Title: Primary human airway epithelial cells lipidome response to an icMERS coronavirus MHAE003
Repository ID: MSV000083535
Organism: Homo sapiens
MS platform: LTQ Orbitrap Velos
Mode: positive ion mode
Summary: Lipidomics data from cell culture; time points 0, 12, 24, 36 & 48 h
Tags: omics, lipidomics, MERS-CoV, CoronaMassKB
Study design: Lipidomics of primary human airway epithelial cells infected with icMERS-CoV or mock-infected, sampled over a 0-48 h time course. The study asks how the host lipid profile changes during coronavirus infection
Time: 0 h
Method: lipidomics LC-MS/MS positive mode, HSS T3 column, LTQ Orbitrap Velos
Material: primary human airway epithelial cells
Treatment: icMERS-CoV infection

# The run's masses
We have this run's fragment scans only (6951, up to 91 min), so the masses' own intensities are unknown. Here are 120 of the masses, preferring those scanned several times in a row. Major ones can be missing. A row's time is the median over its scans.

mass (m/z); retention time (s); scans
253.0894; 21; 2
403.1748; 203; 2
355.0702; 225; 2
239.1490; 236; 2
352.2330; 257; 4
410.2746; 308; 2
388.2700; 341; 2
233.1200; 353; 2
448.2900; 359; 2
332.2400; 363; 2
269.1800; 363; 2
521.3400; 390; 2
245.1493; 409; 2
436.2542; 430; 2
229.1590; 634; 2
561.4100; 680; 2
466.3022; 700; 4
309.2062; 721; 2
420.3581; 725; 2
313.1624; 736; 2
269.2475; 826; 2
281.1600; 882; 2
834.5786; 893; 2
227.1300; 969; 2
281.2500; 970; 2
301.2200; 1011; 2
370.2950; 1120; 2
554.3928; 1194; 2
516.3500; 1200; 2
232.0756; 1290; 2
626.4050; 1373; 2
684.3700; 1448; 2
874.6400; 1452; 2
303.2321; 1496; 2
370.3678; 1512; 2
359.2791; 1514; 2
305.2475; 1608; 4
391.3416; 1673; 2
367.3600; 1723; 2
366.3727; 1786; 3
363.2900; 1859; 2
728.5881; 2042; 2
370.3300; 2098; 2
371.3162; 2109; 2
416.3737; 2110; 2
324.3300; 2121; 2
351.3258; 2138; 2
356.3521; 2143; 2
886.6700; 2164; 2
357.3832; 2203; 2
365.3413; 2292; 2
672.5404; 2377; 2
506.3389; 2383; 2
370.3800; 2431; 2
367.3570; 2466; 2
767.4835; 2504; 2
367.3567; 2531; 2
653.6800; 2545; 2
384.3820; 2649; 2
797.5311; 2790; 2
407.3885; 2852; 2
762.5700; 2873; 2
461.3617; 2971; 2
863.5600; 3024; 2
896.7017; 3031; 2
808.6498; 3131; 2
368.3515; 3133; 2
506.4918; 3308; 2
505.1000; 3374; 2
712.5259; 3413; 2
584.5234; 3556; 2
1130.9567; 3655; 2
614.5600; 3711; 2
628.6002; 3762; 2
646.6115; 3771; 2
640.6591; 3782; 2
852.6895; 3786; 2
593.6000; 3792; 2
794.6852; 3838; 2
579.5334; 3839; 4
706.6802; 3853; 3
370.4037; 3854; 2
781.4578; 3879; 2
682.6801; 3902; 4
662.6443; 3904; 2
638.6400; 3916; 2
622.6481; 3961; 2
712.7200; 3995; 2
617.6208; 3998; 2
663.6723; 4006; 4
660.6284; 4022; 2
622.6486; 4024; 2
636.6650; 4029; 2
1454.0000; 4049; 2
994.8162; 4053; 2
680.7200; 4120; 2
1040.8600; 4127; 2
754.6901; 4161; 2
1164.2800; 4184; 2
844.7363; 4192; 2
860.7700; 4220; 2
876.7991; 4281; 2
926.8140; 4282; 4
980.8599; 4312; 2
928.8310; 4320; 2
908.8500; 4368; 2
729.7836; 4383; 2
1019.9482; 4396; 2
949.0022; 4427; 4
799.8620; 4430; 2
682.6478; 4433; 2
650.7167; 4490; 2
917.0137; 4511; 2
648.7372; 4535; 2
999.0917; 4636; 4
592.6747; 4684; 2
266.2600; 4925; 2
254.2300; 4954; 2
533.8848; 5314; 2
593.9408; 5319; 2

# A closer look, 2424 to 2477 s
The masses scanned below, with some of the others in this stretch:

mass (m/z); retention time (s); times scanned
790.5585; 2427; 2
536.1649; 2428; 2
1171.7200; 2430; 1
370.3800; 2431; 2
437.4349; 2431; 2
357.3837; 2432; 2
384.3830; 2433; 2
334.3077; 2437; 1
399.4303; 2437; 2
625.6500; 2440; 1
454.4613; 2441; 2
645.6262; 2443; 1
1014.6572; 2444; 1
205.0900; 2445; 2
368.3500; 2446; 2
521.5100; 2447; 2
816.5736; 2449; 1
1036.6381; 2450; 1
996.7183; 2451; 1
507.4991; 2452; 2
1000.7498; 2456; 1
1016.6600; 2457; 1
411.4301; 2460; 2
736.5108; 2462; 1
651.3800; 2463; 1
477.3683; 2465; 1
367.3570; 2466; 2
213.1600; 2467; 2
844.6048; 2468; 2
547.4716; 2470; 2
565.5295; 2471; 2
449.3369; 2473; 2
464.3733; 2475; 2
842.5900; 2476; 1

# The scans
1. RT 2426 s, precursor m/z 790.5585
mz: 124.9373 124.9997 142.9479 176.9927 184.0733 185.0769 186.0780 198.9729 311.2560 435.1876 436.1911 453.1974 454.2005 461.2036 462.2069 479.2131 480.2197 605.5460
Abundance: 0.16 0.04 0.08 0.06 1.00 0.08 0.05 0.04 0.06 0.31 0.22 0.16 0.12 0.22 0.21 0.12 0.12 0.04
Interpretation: Ion C42H81NO10P+, likely [M+H]+ of C42H80NO10P; structure open.

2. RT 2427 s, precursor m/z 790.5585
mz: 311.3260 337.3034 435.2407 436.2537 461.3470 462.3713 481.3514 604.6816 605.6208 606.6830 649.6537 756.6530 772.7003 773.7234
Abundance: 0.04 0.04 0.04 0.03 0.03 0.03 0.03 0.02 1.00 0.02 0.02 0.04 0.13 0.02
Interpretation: Best ion formula, uncertain: C42H81NO10P+. Estimated probability 0.70.
Peak formulas, by exact mass: 605.6208: C41H81O2+

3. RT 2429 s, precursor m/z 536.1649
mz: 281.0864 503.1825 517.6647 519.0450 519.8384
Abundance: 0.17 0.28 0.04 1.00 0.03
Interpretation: Likely siloxane background ion. A better scan would help confirm this. Estimated probability 0.93.

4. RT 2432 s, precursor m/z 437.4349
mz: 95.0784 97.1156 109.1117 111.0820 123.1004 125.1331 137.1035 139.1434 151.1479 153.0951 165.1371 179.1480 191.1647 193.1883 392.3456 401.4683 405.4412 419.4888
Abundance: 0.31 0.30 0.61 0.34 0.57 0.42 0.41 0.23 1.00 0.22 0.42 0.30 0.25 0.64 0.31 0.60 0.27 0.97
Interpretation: Best ion formula, uncertain: C29H57O2+. Some main peaks are unassigned, so the spectrum may be mixed.

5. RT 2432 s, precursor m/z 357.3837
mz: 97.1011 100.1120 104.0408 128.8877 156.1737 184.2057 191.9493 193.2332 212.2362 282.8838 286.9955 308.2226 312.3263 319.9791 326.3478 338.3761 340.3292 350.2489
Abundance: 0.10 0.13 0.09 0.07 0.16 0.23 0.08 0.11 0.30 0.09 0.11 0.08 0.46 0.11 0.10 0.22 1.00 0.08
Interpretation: Losses from the precursor: C2H7N to 312.3263. By mass alone: 156.1737 C10H22N+, 100.1120 C6H14N+, 97.1011 C7H13+.

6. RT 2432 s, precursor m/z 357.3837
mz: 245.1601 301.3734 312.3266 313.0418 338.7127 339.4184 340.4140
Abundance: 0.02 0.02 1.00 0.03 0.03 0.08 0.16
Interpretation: Losses from the precursor: C2H7N to 312.3266. Tentative formulas, best first: C22H49N2O+, score 0.29.

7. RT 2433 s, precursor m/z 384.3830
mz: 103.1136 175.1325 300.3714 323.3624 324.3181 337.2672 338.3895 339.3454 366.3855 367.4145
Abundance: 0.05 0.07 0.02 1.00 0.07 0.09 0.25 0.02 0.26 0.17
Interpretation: The ion is C24H50NO2+. Some main peaks are unassigned, so the spectrum may be mixed.

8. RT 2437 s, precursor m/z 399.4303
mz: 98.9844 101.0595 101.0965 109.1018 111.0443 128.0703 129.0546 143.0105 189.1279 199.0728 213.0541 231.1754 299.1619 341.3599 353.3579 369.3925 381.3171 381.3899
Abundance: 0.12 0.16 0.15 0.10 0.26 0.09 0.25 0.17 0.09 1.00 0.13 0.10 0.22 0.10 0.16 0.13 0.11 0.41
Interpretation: By mass alone: 109.1018 C8H13+, 101.0965 C6H13O+.

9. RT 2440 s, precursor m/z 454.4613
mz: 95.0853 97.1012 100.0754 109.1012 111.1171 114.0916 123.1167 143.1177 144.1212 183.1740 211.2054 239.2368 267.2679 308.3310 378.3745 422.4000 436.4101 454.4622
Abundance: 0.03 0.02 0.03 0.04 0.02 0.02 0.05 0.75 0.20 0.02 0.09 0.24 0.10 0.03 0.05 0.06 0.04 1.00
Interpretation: The ion is C29H60NO2+. A better scan would help confirm this.

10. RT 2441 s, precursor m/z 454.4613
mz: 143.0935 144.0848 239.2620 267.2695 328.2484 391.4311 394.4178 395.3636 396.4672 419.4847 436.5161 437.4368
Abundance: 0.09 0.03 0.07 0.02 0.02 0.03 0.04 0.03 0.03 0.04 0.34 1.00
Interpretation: The ion is C29H60NO2+. Estimated probability 0.97.
Peak formulas, by exact mass: 437.4368: C29H57O2+ loss of NH3

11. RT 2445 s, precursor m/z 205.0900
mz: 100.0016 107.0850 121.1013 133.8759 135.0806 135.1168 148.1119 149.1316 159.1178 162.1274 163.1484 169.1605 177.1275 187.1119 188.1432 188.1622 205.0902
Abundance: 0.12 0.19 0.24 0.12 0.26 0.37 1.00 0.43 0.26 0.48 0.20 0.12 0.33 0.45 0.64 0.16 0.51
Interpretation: Unassigned.

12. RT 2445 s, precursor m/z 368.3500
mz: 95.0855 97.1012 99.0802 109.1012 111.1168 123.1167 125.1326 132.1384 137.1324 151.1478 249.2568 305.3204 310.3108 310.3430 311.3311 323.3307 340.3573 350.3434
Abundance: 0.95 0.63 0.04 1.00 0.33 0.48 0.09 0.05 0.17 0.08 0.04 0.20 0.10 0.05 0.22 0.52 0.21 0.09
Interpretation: Best ion formula, uncertain: C23H46NO2+. Estimated probability 0.59.
Peak formulas, by exact mass: 95.0855: C7H11+; 97.1012: C7H13+; 109.1012: C8H13+; 111.1168: C8H15+; 123.1167: C9H15+; 125.1326: C9H17+; 132.1384: C7H18NO+; 137.1324: C10H17+; 151.1478: C11H19+; 305.3204: C22H41+ loss of CH5NO2; 310.3108: C20H40NO+ loss of C3H6O; 311.3311: C21H43O+ loss of C2H3NO; 323.3307: C22H43O+ loss of CH3NO; 340.3573: C22H46NO+ loss of CO; 350.3434: C23H44NO+ loss of H2O

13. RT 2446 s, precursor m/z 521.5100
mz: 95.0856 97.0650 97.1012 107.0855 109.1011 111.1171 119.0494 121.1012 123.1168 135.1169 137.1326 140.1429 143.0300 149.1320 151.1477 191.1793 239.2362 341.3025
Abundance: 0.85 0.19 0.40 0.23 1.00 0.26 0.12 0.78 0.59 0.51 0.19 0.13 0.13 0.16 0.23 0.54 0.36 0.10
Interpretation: By mass alone: 151.1477 C11H19+, 149.1320 C11H17+, 140.1429 C9H18N+, 137.1326 C10H17+, 135.1169 C10H15+, 123.1168 C9H15+, 121.1012 C9H13+, 111.1171 C8H15+, 109.1011 C8H13+, 107.0855 C8H11+, 97.1012 C7H13+, 95.0856 C7H11+.

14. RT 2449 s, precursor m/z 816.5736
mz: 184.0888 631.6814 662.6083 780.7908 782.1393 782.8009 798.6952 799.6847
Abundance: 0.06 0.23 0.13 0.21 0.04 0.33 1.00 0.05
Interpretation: Best ion formula, uncertain: C44H83NO10P+. A better scan would help confirm this. Some main peaks are unassigned, so the spectrum may be mixed.

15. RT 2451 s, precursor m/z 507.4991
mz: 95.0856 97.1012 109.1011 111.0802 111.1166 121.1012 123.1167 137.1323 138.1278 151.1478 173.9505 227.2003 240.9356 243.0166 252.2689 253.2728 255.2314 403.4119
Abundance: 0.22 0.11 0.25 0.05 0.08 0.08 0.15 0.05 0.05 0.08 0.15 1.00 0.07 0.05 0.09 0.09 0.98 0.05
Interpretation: By mass alone: 151.1478 C11H19+, 138.1278 C9H16N+, 137.1323 C10H17+, 123.1167 C9H15+, 121.1012 C9H13+, 111.1166 C8H15+, 109.1011 C8H13+, 97.1012 C7H13+, 95.0856 C7H11+. Tentative formulas, best first: C31H63N4O+, score 0.15.

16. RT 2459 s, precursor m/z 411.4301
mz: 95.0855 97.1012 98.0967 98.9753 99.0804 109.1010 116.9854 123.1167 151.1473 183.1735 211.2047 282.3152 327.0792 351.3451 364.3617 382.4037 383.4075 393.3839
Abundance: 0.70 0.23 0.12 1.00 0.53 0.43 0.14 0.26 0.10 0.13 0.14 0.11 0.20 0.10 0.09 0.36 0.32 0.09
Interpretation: By mass alone: 151.1473 C11H19+, 123.1167 C9H15+, 109.1010 C8H13+, 98.0967 C6H12N+, 97.1012 C7H13+, 95.0855 C7H11+.

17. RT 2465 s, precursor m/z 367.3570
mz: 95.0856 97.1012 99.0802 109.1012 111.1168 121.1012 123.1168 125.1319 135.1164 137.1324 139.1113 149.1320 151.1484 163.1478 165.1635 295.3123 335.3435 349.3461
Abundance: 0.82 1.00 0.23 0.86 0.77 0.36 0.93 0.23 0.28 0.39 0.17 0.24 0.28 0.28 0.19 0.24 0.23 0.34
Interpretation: The ion is C24H47O2+. Estimated probability 0.99.
Peak formulas, by exact mass: 95.0856: C7H11+; 97.1012: C7H13+; 99.0802: C6H11O+; 109.1012: C8H13+; 111.1168: C8H15+; 121.1012: C9H13+; 123.1168: C9H15+; 125.1319: C9H17+; 135.1164: C10H15+; 137.1324: C10H17+; 139.1113: C9H15O+; 149.1320: C11H17+; 151.1484: C11H19+; 163.1478: C12H19+; 165.1635: C12H21+; 349.3461: C24H45O+ loss of H2O

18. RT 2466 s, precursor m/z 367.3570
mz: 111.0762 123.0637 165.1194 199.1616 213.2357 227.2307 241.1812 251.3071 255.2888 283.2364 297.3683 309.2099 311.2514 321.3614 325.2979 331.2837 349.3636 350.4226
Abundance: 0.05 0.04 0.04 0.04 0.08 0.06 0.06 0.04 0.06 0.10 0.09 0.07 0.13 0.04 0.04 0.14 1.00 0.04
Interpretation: Best ion formula, uncertain: C24H47O2+. Some main peaks are unassigned, so the spectrum may be mixed.

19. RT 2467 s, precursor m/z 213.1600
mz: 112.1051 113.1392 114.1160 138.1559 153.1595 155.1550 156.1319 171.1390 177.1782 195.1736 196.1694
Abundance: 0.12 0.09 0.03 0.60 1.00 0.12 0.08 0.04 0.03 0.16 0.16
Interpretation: The ion is C11H21N2O2+. A better scan would help confirm this.

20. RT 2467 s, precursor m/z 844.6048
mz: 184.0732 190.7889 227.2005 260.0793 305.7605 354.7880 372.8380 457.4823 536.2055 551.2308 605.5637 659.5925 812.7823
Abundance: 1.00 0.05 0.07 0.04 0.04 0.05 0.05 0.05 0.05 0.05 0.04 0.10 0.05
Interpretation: Ion C46H87NO10P+, likely [M+H]+ of C46H86NO10P; structure open. Estimated probability 0.77. Class: Glycerophospholipids.
Peak formulas, by exact mass: 184.0732: C5H15NO4P+; 227.2005: C14H27O2+

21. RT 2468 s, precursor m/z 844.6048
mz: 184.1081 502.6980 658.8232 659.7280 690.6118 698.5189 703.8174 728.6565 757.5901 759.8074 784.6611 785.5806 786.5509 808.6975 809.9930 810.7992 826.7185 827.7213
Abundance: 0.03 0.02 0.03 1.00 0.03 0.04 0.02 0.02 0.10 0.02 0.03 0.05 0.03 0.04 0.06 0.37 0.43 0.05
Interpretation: Best ion formula, uncertain: C46H87NO10P+. A better scan would help confirm this. Some main peaks are unassigned, so the spectrum may be mixed.

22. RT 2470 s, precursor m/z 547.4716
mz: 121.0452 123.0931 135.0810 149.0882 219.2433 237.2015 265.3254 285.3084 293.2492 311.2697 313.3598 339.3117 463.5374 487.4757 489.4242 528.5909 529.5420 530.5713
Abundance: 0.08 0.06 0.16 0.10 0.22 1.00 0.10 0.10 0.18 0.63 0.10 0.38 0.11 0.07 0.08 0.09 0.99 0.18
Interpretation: The ion is C35H63O4+. A better scan would help confirm this. Some main peaks are unassigned, so the spectrum may be mixed.

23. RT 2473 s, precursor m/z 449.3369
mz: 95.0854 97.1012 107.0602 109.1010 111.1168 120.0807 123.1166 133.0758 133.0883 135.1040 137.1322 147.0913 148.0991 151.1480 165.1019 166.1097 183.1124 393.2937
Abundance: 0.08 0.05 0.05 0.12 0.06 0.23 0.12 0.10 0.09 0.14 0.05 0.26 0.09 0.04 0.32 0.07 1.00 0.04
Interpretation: Tentative formulas, best first: C26H45N2O4+, score 0.56. Top candidate: [M+H]+ of C26H44N2O4. If C26H45N2O4+: assigned ions: 183.1124 C9H15N2O2+, 165.1019 C9H13N2O+, 151.1480 C11H19+, 147.0913 C9H11N2+, 137.1322 C10H17+, 133.0758 C8H9N2+, 123.1166 C9H15+, 120.0807 C8H10N+, 111.1168 C8H15+, 109.1010 C8H13+, 107.0602 C6H7N2+, 97.1012 C7H13+, 95.0854 C7H11+.

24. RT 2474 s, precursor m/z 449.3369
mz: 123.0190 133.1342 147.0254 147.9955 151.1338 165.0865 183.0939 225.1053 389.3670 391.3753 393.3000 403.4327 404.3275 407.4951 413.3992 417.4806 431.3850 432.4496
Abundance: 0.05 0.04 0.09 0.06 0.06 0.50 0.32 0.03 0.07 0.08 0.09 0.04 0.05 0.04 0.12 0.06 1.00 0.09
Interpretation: Best ion formula, uncertain: C26H45N2O4+. Some main peaks are unassigned, so the spectrum may be mixed.

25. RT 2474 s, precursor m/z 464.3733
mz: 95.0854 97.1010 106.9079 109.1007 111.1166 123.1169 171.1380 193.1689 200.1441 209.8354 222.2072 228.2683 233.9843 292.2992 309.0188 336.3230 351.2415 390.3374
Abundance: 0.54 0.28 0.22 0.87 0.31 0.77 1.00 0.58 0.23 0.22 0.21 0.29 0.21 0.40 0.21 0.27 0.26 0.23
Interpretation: Best ion formula, uncertain: C28H50NO4+. Estimated probability 0.82.
Peak formulas, by exact mass: 95.0854: C7H11+; 97.1010: C7H13+; 109.1007: C8H13+; 111.1166: C8H15+; 123.1169: C9H15+; 171.1380: C10H19O2+; 200.1441: C14H18N+; 228.2683: C15H34N+; 292.2992: C20H38N+; 351.2415: C20H33NO4+•; 390.3374: C25H44NO2+ loss of C3H6O2

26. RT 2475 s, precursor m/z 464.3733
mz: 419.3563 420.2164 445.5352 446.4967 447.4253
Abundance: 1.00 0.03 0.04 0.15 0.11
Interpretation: Best ion formula, uncertain: C28H50NO4+. A better scan would help confirm this. Some main peaks are unassigned, so the spectrum may be mixed.

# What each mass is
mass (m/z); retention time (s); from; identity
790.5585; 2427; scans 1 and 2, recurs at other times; probably C42H80NO10P [M+H]+ (perhaps background, or a peak's tail)
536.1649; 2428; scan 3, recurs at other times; probably a siloxane background ion (perhaps background, or a peak's tail)
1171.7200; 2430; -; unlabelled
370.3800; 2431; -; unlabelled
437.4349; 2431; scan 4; tentatively C29H57O2+ (the spectrum may be mixed)
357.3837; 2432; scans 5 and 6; unlabelled
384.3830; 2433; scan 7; probably C24H50NO2+ (the spectrum may be mixed)
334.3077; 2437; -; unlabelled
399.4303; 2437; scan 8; unlabelled
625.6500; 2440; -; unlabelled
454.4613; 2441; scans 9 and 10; probably C29H60NO2+
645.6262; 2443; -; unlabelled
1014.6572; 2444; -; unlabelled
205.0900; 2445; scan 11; unlabelled
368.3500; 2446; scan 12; tentatively C23H46NO2+
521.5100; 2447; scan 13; unlabelled
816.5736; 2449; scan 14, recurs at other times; tentatively C44H83NO10P+ (the spectrum may be mixed) (perhaps background, or a peak's tail)
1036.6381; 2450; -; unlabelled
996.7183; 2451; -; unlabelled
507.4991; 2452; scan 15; unlabelled
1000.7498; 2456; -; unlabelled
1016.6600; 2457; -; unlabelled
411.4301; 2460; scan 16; unlabelled
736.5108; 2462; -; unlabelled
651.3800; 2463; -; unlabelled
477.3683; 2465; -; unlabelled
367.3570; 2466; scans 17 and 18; C24H47O2+
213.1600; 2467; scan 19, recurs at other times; probably C11H21N2O2+ (perhaps background, or a peak's tail)
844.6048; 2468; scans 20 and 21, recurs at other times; probably C46H86NO10P [M+H]+ (perhaps background, or a peak's tail)
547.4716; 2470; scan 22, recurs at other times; probably C35H63O4+ (the spectrum may be mixed) (perhaps background, or a peak's tail)
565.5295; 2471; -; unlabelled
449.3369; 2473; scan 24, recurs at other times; tentatively C26H45N2O4+ (the spectrum may be mixed) (perhaps background, or a peak's tail)
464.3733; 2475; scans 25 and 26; tentatively C28H50NO4+
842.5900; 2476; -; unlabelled